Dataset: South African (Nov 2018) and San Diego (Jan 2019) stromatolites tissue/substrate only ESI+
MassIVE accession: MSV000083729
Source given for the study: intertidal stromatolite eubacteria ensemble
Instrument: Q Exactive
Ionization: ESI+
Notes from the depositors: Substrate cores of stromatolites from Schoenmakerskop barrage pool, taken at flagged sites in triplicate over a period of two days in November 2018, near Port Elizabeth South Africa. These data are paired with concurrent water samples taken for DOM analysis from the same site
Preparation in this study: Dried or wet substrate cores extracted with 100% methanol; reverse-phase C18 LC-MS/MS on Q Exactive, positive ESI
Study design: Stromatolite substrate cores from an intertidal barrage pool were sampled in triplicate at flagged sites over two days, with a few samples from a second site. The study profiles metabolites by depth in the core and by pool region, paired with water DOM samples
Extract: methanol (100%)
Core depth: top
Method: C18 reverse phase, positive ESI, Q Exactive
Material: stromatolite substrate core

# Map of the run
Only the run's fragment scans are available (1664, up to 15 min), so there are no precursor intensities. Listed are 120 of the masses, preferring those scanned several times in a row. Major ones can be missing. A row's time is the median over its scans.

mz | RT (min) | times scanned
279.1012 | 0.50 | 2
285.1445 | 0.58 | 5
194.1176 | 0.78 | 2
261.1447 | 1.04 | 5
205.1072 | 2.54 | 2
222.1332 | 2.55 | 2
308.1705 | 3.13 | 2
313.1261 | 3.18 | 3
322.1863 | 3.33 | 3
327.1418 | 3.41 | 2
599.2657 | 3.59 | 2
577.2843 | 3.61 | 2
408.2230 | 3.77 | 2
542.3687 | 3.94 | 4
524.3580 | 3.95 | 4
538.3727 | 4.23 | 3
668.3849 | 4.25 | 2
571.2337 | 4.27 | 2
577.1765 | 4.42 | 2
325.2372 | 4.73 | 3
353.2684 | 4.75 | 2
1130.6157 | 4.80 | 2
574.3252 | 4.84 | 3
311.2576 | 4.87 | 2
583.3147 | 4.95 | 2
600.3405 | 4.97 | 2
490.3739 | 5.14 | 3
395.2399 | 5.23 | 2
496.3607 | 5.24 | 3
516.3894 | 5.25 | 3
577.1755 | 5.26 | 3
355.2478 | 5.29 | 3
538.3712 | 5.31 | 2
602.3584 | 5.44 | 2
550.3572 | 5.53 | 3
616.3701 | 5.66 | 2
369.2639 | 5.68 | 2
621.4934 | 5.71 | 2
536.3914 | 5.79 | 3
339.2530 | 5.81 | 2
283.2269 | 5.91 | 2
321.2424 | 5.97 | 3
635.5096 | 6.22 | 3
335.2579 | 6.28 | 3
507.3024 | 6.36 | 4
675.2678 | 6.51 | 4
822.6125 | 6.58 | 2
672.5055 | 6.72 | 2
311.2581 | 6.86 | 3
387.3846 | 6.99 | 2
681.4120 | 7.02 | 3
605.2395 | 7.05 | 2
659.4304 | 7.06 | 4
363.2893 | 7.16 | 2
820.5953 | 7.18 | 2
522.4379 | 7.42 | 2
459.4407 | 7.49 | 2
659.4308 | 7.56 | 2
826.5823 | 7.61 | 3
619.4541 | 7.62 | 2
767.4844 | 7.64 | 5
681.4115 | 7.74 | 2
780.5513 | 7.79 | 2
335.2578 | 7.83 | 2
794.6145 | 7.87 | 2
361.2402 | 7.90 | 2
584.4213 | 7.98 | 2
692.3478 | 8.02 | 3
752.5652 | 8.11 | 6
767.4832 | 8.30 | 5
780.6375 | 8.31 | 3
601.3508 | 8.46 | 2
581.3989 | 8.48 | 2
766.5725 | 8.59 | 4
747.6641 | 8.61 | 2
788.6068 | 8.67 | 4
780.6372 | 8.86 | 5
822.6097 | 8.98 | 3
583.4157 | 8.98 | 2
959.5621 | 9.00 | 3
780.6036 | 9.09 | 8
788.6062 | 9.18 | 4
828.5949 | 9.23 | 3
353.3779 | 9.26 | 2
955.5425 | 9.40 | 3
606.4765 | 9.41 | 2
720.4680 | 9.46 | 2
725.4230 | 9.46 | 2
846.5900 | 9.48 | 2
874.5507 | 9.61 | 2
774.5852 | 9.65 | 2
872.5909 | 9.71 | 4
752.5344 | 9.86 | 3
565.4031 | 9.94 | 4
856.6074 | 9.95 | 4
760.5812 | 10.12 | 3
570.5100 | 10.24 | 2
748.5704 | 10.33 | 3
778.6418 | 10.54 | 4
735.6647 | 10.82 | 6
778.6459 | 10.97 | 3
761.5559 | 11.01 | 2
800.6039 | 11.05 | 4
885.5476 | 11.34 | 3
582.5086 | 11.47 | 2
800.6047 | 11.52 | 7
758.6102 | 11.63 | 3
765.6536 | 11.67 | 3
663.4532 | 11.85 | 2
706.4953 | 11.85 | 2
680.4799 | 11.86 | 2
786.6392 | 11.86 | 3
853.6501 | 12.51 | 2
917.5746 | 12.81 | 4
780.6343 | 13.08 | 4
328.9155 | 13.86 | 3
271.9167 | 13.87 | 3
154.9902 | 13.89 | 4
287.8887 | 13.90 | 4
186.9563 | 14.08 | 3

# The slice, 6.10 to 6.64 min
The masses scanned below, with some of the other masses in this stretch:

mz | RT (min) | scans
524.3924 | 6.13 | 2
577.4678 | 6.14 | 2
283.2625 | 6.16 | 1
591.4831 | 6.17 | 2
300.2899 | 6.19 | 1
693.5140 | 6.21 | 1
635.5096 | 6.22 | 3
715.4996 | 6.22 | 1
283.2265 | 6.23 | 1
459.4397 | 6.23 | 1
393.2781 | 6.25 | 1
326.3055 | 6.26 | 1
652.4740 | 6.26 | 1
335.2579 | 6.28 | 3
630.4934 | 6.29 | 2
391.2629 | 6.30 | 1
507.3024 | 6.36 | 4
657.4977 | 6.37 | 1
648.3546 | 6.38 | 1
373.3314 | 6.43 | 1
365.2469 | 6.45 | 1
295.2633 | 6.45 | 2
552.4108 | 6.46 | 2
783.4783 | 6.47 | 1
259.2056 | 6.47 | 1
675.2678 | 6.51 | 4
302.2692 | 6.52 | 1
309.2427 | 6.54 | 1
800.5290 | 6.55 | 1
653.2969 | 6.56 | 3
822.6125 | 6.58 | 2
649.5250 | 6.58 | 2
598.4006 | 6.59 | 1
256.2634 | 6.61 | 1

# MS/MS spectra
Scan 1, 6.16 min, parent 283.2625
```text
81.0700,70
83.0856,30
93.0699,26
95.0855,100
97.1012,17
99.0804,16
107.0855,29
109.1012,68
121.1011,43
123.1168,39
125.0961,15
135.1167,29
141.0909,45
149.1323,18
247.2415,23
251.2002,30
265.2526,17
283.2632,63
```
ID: C18H34O2, [M+H]+: FA 18:1 or an isomer (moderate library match). Compound class: fatty acid.
Assigned peaks:
81.0700 = C6H9+
83.0856 = C6H11+
93.0699 = C7H9+
95.0855 = C7H11+ (C11H24O2 lost)
97.1012 = C7H13+ (C11H22O2 lost)
99.0804 = C6H11O+ (C12H24O lost)
107.0855 = C8H11+
109.1012 = C8H13+ (C10H22O2 lost)
121.1011 = C9H13+
123.1168 = C9H15+ (C9H20O2 lost)
125.0961 = C8H13O+ (C10H22O lost)
135.1167 = C10H15+
149.1323 = C11H17+
247.2415 = C18H31+ (2 H2O lost)
265.2526 = C18H33O+ (H2O lost)
283.2632 = precursor

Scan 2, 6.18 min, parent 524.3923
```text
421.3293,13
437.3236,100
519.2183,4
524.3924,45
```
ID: Ion formula probably C28H55NNaO6+. A better scan would help confirm this.
Assigned peaks:
421.3293 = C24H46NaO4+ (C4H9NO2 lost)
437.3236 = C24H46NaO5+ (C4H9NO lost)
524.3924 = precursor

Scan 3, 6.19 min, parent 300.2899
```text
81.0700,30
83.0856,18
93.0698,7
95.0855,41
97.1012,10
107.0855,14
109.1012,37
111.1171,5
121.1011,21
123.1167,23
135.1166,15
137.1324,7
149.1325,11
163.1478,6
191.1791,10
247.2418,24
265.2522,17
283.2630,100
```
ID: Appears at about the same time as scan 1, and together they fit one molecule, C18H34O2, as [M+H]+ there and [M+NH4]+ here. So this ion is probably C18H38NO2+.
Assigned peaks:
81.0700 = C6H9+
83.0856 = C6H11+
93.0698 = C7H9+
95.0855 = C7H11+
97.1012 = C7H13+
107.0855 = C8H11+
109.1012 = C8H13+
111.1171 = C8H15+ (C10H23NO2 lost)
121.1011 = C9H13+
123.1167 = C9H15+
135.1166 = C10H15+
137.1324 = C10H17+
149.1325 = C11H17+
163.1478 = C12H19+
247.2418 = C18H31+ (2 H2O + NH3 lost)
265.2522 = C18H33O+ (H2O + NH3 lost)
283.2630 = C18H35O2+ (NH3 lost)

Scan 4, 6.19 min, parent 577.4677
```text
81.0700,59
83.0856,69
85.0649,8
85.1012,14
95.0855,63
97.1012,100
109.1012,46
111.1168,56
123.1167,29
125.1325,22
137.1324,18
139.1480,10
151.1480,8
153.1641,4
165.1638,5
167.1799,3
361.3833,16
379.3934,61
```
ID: Likely CC(O)CCCCCCCCCCCCCCCCCCCCCC(O)CCOC1OC(CO)C(O)C(O)C1O or a close isomer (C32H64O8, [M+H]+). Likely class: Fatty Acyls.
Assigned peaks:
81.0700 = C6H9+
83.0856 = C6H11+
85.0649 = C5H9O+
85.1012 = C6H13+
95.0855 = C7H11+
97.1012 = C7H13+
109.1012 = C8H13+
111.1168 = C8H15+
123.1167 = C9H15+
125.1325 = C9H17+
137.1324 = C10H17+
139.1480 = C10H19+
151.1480 = C11H19+
165.1638 = C12H21+
379.3934 = C26H51O+ (C6H14O7 lost)

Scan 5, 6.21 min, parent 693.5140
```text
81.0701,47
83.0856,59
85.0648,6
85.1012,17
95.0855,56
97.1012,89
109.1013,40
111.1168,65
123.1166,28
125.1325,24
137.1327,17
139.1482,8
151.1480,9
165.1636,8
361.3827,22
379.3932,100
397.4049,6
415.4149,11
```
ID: Ion formula probably C37H73O11+.
Assigned peaks:
81.0701 = C6H9+
83.0856 = C6H11+
85.0648 = C5H9O+
85.1012 = C6H13+
95.0855 = C7H11+
97.1012 = C7H13+
109.1013 = C8H13+
111.1168 = C8H15+
123.1166 = C9H15+
125.1325 = C9H17+
137.1327 = C10H17+
139.1482 = C10H19+
151.1480 = C11H19+
165.1636 = C12H21+
361.3827 = C26H49+
379.3932 = C26H51O+
397.4049 = C26H53O2+
415.4149 = C26H55O3+

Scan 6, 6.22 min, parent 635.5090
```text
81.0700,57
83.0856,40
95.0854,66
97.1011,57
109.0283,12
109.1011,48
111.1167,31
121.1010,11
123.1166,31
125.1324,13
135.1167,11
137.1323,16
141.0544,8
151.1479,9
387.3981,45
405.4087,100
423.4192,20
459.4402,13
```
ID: Ion formula probably C35H71O9+.
Assigned peaks:
81.0700 = C6H9+
83.0856 = C6H11+
95.0854 = C7H11+
97.1011 = C7H13+
109.0283 = C6H5O2+
109.1011 = C8H13+
111.1167 = C8H15+
121.1010 = C9H13+
123.1166 = C9H15+
125.1324 = C9H17+
135.1167 = C10H15+
137.1323 = C10H17+
141.0544 = C7H9O3+
151.1479 = C11H19+
423.4192 = C28H55O2+
459.4402 = C28H59O4+ (C7H12O5 lost)

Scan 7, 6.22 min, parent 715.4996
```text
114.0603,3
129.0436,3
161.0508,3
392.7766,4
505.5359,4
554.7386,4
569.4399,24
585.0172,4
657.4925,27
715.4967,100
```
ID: Losses from the precursor: C6H10O4 to 569.4399. Tentative formulas, best first: C39H71O11+, score 0.54. Top candidate: [M+H]+ of C39H70O11. If C39H71O11+: fragment formulas: 657.4925 C37H69O9+, 569.4399 C33H61O7+, 505.5359 C35H69O+. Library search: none.

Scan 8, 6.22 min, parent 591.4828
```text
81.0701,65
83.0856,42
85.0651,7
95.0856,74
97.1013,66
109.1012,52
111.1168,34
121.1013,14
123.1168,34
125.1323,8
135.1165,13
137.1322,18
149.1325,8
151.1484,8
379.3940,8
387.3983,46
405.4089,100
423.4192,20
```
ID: Ion C33H67O8+, likely [M+H]+ of C33H66O8; structure open. Likely class: Fatty Acyls.
Chance of each structure for C33H66O8 [M+H]+:
CC(O)CC(O)CCCCCCCCCCCCCCCCCCCCCC(O)CCOC1OCC(O)C(O)C1O (in silico) (13%)
other (87%)
Assigned peaks:
81.0701 = C6H9+
83.0856 = C6H11+
85.0651 = C5H9O+
95.0856 = C7H11+
97.1013 = C7H13+
109.1012 = C8H13+
111.1168 = C8H15+
121.1013 = C9H13+
123.1168 = C9H15+
125.1323 = C9H17+
135.1165 = C10H15+
137.1322 = C10H17+
149.1325 = C11H17+
151.1484 = C11H19+
379.3940 = C26H51O+
423.4192 = C28H55O2+ (C5H12O6 lost)

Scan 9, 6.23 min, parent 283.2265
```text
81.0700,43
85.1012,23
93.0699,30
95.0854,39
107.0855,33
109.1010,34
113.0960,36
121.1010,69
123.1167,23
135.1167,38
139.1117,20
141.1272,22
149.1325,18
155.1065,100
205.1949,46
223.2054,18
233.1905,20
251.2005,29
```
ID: A weak lead: FA 16:2;O methyl ester, C17H30O3, [M+H]+.
Assigned peaks:
81.0700 = C6H9+
85.1012 = C6H13+ (C11H18O3 lost)
93.0699 = C7H9+ (C10H22O3 lost)
95.0854 = C7H11+ (C10H20O3 lost)
107.0855 = C8H11+ (C9H20O3 lost)
109.1010 = C8H13+ (C9H18O3 lost)
113.0960 = C7H13O+ (C10H18O2 lost)
121.1010 = C9H13+ (C8H18O3 lost)
123.1167 = C9H15+ (C8H16O3 lost)
135.1167 = C10H15+ (C7H16O3 lost)
139.1117 = C9H15O+ (C8H16O2 lost)
141.1272 = C9H17O+ (C8H14O2 lost)
149.1325 = C11H17+ (C6H14O3 lost)
155.1065 = C9H15O2+ (C8H16O lost)
205.1949 = C15H25+ (C2H6O3 lost)
223.2054 = C15H27O+ (C2H4O2 lost)
233.1905 = C16H25O+
251.2005 = C16H27O2+ (CH4O lost)

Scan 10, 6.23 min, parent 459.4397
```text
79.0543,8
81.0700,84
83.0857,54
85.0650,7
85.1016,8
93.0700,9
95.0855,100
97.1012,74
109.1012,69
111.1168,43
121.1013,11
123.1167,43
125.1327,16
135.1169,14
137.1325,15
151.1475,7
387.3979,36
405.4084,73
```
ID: [M+H]+ of C28H58O4; a weak lead is octacosane-1,3,25,27-tetrol, CC(O)CC(O)CCCCCCCCCCCCCCCCCCCCCC(O)CCO or something close to it. Likely class: Fatty Acyls.
Chance of each structure for C28H58O4 [M+H]+:
octacosane-1,3,25,27-tetrol, CC(O)CC(O)CCCCCCCCCCCCCCCCCCCCCC(O)CCO (26%)
OCCCC(O)CCCCCCCCCCCCCCCCCCCCCC(O)CCO (in silico) (3%)
other (71%)
Assigned peaks:
79.0543 = C6H7+
81.0700 = C6H9+
83.0857 = C6H11+
85.0650 = C5H9O+
85.1016 = C6H13+
93.0700 = C7H9+
95.0855 = C7H11+
97.1012 = C7H13+
109.1012 = C8H13+
111.1168 = C8H15+
121.1013 = C9H13+
123.1167 = C9H15+
125.1327 = C9H17+
135.1169 = C10H15+
137.1325 = C10H17+
151.1475 = C11H19+
387.3979 = C28H51+
405.4084 = C28H53O+ (3 H2O lost)

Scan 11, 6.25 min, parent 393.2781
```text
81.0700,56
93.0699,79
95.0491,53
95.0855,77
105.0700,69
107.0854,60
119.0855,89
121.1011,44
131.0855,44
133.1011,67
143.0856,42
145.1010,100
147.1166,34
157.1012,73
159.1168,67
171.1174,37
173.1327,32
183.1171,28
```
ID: Ion C27H37O2+, likely [M+H]+ of C27H36O2; structure open. Likely class: Prenol lipids.
Chance of each structure for C27H36O2 [M+H]+:
3-hydroxy-10'-apo-alpha-carotenal, CC(C=CC=O)=CC=CC=C(C)C=CC=C(C)C=CC1C(C)=CC(O)CC1(C)C (37%)
other (63%)
Assigned peaks:
81.0700 = C6H9+
93.0699 = C7H9+
95.0491 = C6H7O+
95.0855 = C7H11+
105.0700 = C8H9+
107.0854 = C8H11+
119.0855 = C9H11+
121.1011 = C9H13+
131.0855 = C10H11+
133.1011 = C10H13+
143.0856 = C11H11+
145.1010 = C11H13+
147.1166 = C11H15+
157.1012 = C12H13+
159.1168 = C12H15+
171.1174 = C13H15+
173.1327 = C13H17+
183.1171 = C14H15+

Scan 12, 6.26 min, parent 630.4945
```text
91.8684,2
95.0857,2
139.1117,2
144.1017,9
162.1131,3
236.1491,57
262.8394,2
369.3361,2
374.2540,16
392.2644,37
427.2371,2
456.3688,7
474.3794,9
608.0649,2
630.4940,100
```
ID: Ion formula probably C35H68NO8+.
Assigned peaks:
144.1017 = C7H14NO2+
162.1131 = C7H16NO3+
236.1491 = C10H22NO5+
369.3361 = C23H45O3+
374.2540 = C19H36NO6+
392.2644 = C19H38NO7+
456.3688 = C26H50NO5+ (C9H18O3 lost)
474.3794 = C26H52NO6+ (C9H16O2 lost)
630.4940 = precursor

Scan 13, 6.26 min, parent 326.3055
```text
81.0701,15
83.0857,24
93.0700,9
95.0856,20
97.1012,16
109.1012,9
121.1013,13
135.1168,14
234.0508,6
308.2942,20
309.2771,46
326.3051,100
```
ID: Ion formula C20H40NO2+; adduct and structure open. Likely class: Organonitrogen compounds.
Assigned peaks:
81.0701 = C6H9+
83.0857 = C6H11+
93.0700 = C7H9+
95.0856 = C7H11+
97.1012 = C7H13+
109.1012 = C8H13+
121.1013 = C9H13+
135.1168 = C10H15+
308.2942 = C20H38NO+ (H2O lost)
326.3051 = precursor

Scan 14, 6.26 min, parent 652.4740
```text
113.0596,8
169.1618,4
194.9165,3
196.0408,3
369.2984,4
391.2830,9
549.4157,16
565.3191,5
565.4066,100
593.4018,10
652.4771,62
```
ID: Ion formula probably C35H67NNaO8+.
Assigned peaks:
113.0596 = C6H9O2+
391.2830 = C22H40NaO4+
549.4157 = C33H57O6+
565.4066 = C31H58NaO7+ (C4H9NO lost)
593.4018 = C32H58NaO8+ (C3H9N lost)
652.4771 = precursor

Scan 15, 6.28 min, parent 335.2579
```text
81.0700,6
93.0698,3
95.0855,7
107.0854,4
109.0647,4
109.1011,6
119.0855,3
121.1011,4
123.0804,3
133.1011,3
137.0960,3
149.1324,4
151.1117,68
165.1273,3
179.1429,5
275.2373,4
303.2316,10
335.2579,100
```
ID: Ion formula C21H35O3+; adduct and structure open.
Assigned peaks:
81.0700 = C6H9+
93.0698 = C7H9+
95.0855 = C7H11+
107.0854 = C8H11+
109.0647 = C7H9O+
109.1011 = C8H13+
119.0855 = C9H11+
121.1011 = C9H13+
123.0804 = C8H11O+
133.1011 = C10H13+
137.0960 = C9H13O+ (C12H22O2 lost)
149.1324 = C11H17+ (C10H18O3 lost)
151.1117 = C10H15O+ (C11H20O2 lost)
165.1273 = C11H17O+ (C10H18O2 lost)
179.1429 = C12H19O+ (C9H16O2 lost)
275.2373 = C19H31O+ (C2H4O2 lost)
303.2316 = C20H31O2+ (CH4O lost)
335.2579 = precursor

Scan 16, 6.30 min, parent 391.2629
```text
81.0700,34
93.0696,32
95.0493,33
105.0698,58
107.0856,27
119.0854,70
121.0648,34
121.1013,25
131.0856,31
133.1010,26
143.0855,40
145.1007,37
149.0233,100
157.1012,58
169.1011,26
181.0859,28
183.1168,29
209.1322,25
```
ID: By mass alone: 169.1011 C13H13+, 157.1012 C12H13+, 145.1007 C11H13+, 143.0855 C11H11+, 133.1010 C10H13+, 131.0856 C10H11+, 121.1013 C9H13+, 121.0648 C8H9O+, 119.0854 C9H11+, 107.0856 C8H11+, 105.0698 C8H9+, 95.0493 C6H7O+, 93.0696 C7H9+, 81.0700 C6H9+. Tentative formulas, best first: C19H39N2O4S+, score 0.27. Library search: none.

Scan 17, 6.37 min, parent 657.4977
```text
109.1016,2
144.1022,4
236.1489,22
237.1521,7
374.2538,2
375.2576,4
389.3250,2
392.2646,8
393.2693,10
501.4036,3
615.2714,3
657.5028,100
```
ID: By mass alone: 144.1022 C7H14NO2+, 109.1016 C8H13+. No formula scored well. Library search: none.

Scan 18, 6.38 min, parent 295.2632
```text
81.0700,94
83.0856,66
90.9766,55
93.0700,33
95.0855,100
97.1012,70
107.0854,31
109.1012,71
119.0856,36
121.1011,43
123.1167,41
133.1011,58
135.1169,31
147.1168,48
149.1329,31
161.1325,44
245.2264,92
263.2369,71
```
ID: A weak lead: FA 18:1;O methyl ester, C19H36O3, [M+H-H2O]+.
Assigned peaks:
81.0700 = C6H9+
83.0856 = C6H11+
93.0700 = C7H9+
95.0855 = C7H11+
97.1012 = C7H13+ (C12H22O2 lost)
107.0854 = C8H11+ (C11H24O2 lost)
109.1012 = C8H13+ (C11H22O2 lost)
119.0856 = C9H11+
121.1011 = C9H13+ (C10H22O2 lost)
123.1167 = C9H15+ (C10H20O2 lost)
133.1011 = C10H13+
135.1169 = C10H15+ (C9H20O2 lost)
147.1168 = C11H15+
149.1329 = C11H17+ (C8H18O2 lost)
161.1325 = C12H17+
245.2264 = C18H29+
263.2369 = C18H31O+ (CH4O lost)

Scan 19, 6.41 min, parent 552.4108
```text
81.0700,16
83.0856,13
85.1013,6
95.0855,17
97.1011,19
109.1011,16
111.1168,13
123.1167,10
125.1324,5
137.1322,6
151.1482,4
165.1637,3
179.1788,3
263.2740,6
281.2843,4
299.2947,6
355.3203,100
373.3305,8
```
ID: Tentative formulas, best first: C28H58NO9+, score 0.64. Top candidate: [M+NH4]+ of C28H54O9. If C28H58NO9+: assigned ions: 373.3305 C22H45O4+, 355.3203 C22H43O3+, 299.2947 C19H39O2+, 263.2740 C19H35+, 151.1482 C11H19+, 137.1322 C10H17+, 125.1324 C9H17+, 123.1167 C9H15+, 111.1168 C8H15+, 109.1011 C8H13+, 97.1011 C7H13+, 95.0855 C7H11+, 85.1013 C6H13+, 83.0856 C6H11+, 81.0700 C6H9+. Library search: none.

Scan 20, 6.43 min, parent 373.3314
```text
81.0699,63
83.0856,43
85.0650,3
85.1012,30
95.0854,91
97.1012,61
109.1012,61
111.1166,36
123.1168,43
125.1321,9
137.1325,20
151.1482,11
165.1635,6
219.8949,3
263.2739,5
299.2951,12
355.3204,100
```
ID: Lipid MG 19:0 (C22H44O4, [M+H]+); chains and positions are not fixed.
Assigned peaks:
81.0699 = C6H9+
83.0856 = C6H11+
85.1012 = C6H13+
95.0854 = C7H11+
97.1012 = C7H13+
109.1012 = C8H13+
111.1166 = C8H15+
123.1168 = C9H15+
125.1321 = C9H17+
137.1325 = C10H17+
151.1482 = C11H19+
165.1635 = C12H21+
263.2739 = C19H35+
299.2951 = C19H39O2+ (C3H6O2 lost)
355.3204 = C22H43O3+ (H2O lost)

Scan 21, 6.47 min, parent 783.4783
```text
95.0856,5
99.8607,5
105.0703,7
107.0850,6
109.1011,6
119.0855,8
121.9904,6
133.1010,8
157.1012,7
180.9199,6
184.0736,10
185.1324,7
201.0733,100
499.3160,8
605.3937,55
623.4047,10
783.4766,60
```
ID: Ion C47H68NaO8+, likely [M+Na]+ of C47H68O8; structure open.
Assigned peaks:
95.0856 = C7H11+
105.0703 = C8H9+
107.0850 = C8H11+
109.1011 = C8H13+
119.0855 = C9H11+
133.1010 = C10H13+
157.1012 = C12H13+
185.1324 = C14H17+
201.0733 = C7H14NaO5+
499.3160 = C32H44NaO3+
623.4047 = C40H56NaO4+ (C7H12O4 lost)
783.4766 = precursor

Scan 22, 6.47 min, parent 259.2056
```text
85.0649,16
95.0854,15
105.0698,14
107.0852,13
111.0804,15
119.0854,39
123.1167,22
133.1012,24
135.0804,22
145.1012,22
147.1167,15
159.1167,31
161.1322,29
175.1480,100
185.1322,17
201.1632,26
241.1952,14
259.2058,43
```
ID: Ion formula C18H27O+; adduct and structure open. Likely class: Prenol lipids. Possibly formed in the source.
Assigned peaks:
85.0649 = C5H9O+ (C13H18 lost)
95.0854 = C7H11+ (C11H16O lost)
105.0698 = C8H9+ (C10H18O lost)
107.0852 = C8H11+ (C10H16O lost)
111.0804 = C7H11O+ (C11H16 lost)
119.0854 = C9H11+ (C9H16O lost)
123.1167 = C9H15+ (C9H12O lost)
133.1012 = C10H13+ (C8H14O lost)
135.0804 = C9H11O+ (C9H16 lost)
145.1012 = C11H13+ (C7H14O lost)
147.1167 = C11H15+ (C7H12O lost)
159.1167 = C12H15+ (C6H12O lost)
161.1322 = C12H17+ (C6H10O lost)
175.1480 = C13H19+ (C5H8O lost)
185.1322 = C14H17+ (C4H10O lost)
201.1632 = C15H21+ (C3H6O lost)
241.1952 = C18H25+ (H2O lost)
259.2058 = precursor

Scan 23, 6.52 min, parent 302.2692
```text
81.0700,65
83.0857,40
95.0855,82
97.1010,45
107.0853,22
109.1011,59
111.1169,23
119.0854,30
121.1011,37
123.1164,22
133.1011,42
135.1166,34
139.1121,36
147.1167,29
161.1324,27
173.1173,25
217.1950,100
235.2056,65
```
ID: Ion C17H36NO3+, likely [M+NH4]+ of C17H32O3; structure open.
Assigned peaks:
81.0700 = C6H9+
83.0857 = C6H11+
95.0855 = C7H11+
97.1010 = C7H13+
107.0853 = C8H11+
109.1011 = C8H13+
111.1169 = C8H15+ (C9H21NO3 lost)
119.0854 = C9H11+
121.1011 = C9H13+
123.1164 = C9H15+
133.1011 = C10H13+
135.1166 = C10H15+
139.1121 = C9H15O+
147.1167 = C11H15+
161.1324 = C12H17+
173.1173 = C9H17O3+ (C8H19N lost)
217.1950 = C16H25+
235.2056 = C16H27O+

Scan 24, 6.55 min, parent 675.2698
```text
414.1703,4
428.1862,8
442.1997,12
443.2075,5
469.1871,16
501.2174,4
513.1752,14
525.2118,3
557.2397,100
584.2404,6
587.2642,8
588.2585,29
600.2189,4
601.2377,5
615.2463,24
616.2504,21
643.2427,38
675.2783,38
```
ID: Ion formula probably C35H39N4O10+.
Assigned peaks:
428.1862 = C27H26NO4+
584.2404 = C33H34N3O7+ (C2H5NO3 lost)
588.2585 = C34H38NO8+ (CHN3O2 lost)
615.2463 = C33H35N4O8+ (C2H4O2 lost)
616.2504 = C33H36N4O8+•

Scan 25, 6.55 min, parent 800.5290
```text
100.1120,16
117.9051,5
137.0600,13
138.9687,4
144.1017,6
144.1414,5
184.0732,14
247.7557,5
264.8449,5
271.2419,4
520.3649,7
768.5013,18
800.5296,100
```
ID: Losses from the precursor: CH4O to 768.5013. By mass alone: 144.1017 C7H14NO2+, 137.0600 C8H9O2+, 100.1120 C6H14N+. No formula scored well. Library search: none.

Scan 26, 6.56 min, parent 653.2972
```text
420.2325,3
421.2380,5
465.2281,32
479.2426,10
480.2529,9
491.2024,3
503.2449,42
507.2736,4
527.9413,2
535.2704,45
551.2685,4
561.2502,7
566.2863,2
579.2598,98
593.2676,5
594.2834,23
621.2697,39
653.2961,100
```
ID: Ion C37H41N4O7+, likely [M+H]+ of C37H40N4O7; structure open. Likely class: Tetrapyrroles and derivatives.
Chance of each structure for C37H40N4O7 [M+H]+:
C=Cc1c(C)c2cc3nc(c4c5nc(cc6[nH]c(cc1[nH]2)c(C)c6CC)C(C)=C5C(=O)OC4(OC)C(=O)OC)C(CCC(=O)OC)C3C (16%)
C=Cc1c2[nH]c(c1C)C=C1N=C(C(=C(O)C(=O)OC)C3=NC(=CC4=NC(=C2)C(C)=C4CC)C(C)=C3C(=O)OC)C(CCC(=O)OC)C1C (16%)
CCC1=C(C=O)c2cc3[nH]c(cc4nc(c5c6[nH]c(cc1n2)c(C)c6C(=O)C5(OC)C(=O)OC)C(CCC(=O)OC)C4C)c(C)c3CC (in silico) (3%)
other (65%)
Assigned peaks:
480.2529 = C32H34NO3+ (C5H7N3O4 lost)
561.2502 = C34H33N4O4+ (C3H8O3 lost)
579.2598 = C34H35N4O5+ (C3H6O2 lost)
621.2697 = C36H37N4O6+ (CH4O lost)
653.2961 = precursor

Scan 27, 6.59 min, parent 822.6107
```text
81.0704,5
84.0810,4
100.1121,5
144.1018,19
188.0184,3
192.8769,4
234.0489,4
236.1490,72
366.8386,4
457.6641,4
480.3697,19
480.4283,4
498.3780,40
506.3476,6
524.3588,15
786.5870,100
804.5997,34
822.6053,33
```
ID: Losses from the precursor: H2O to 804.5997. By mass alone: 144.1018 C7H14NO2+, 81.0704 C6H9+. No formula scored well. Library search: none.

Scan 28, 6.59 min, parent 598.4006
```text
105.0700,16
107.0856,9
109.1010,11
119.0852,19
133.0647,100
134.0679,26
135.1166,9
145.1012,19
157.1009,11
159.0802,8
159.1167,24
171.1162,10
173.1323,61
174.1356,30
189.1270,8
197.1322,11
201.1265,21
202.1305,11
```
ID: By mass alone: 173.1323 C13H17+, 171.1162 C13H15+, 159.1167 C12H15+, 157.1009 C12H13+, 145.1012 C11H13+, 135.1166 C10H15+, 119.0852 C9H11+, 109.1010 C8H13+, 107.0856 C8H11+, 105.0700 C8H9+. No formula scored well. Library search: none.

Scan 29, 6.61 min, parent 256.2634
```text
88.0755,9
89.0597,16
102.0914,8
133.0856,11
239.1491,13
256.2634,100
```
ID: Ion formula probably C16H34NO+. Possibly formed in the source.

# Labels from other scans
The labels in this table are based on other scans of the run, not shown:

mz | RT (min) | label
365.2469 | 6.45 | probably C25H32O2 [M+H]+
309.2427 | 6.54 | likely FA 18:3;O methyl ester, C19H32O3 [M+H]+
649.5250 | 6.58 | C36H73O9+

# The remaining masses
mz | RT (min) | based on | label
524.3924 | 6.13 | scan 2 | tentatively C28H55NNaO6+
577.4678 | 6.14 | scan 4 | likely CC(O)CCCCCCCCCCCCCCCCCCCCCC(O)CCOC1OC(CO)C(O)C(O)C1O or an isomer, C32H64O8 [M+H]+
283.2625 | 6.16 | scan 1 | tentatively FA 18:1 or an isomer, C18H34O2 [M+H]+
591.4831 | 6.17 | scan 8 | probably C33H66O8 [M+H]+
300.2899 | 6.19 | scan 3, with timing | probably [M+NH4]+ of the molecule that gives 283.2625 (tentatively FA 18:1 or an isomer)
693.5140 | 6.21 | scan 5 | tentatively C37H73O11+
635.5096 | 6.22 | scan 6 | tentatively C35H71O9+
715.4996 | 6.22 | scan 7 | not assigned
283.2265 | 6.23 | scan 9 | tentatively FA 16:2;O methyl ester, C17H30O3 [M+H]+
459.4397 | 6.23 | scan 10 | tentatively octacosane-1,3,25,27-tetrol or an isomer, C28H58O4 [M+H]+
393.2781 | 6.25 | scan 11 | probably C27H36O2 [M+H]+
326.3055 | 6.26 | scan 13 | C20H40NO2+
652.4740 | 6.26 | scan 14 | tentatively C35H67NNaO8+
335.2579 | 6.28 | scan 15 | C21H35O3+
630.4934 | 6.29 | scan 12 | tentatively C35H68NO8+
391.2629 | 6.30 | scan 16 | not assigned
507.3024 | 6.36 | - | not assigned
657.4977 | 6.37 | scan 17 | not assigned
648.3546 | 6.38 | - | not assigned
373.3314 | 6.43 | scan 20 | MG 19:0, C22H44O4 [M+H]+
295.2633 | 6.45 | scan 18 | tentatively FA 18:1;O methyl ester, C19H36O3 [M+H-H2O]+
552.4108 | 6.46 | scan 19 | not assigned
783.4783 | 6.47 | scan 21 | probably C47H68O8 [M+Na]+
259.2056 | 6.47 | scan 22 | C18H27O+
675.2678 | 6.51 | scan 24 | tentatively C35H39N4O10+
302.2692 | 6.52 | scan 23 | probably C17H32O3 [M+NH4]+
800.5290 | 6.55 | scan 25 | not assigned
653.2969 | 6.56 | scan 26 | probably C37H40N4O7 [M+H]+
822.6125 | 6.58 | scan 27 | not assigned
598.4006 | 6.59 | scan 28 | not assigned
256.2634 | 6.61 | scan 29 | tentatively C16H34NO+

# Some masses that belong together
- At 6.16 min, 2 masses probably come from one molecule, tentatively FA 18:1 or an isomer (C18H34O2): 283.2625 [M+H]+ and 300.2899 [M+NH4]+.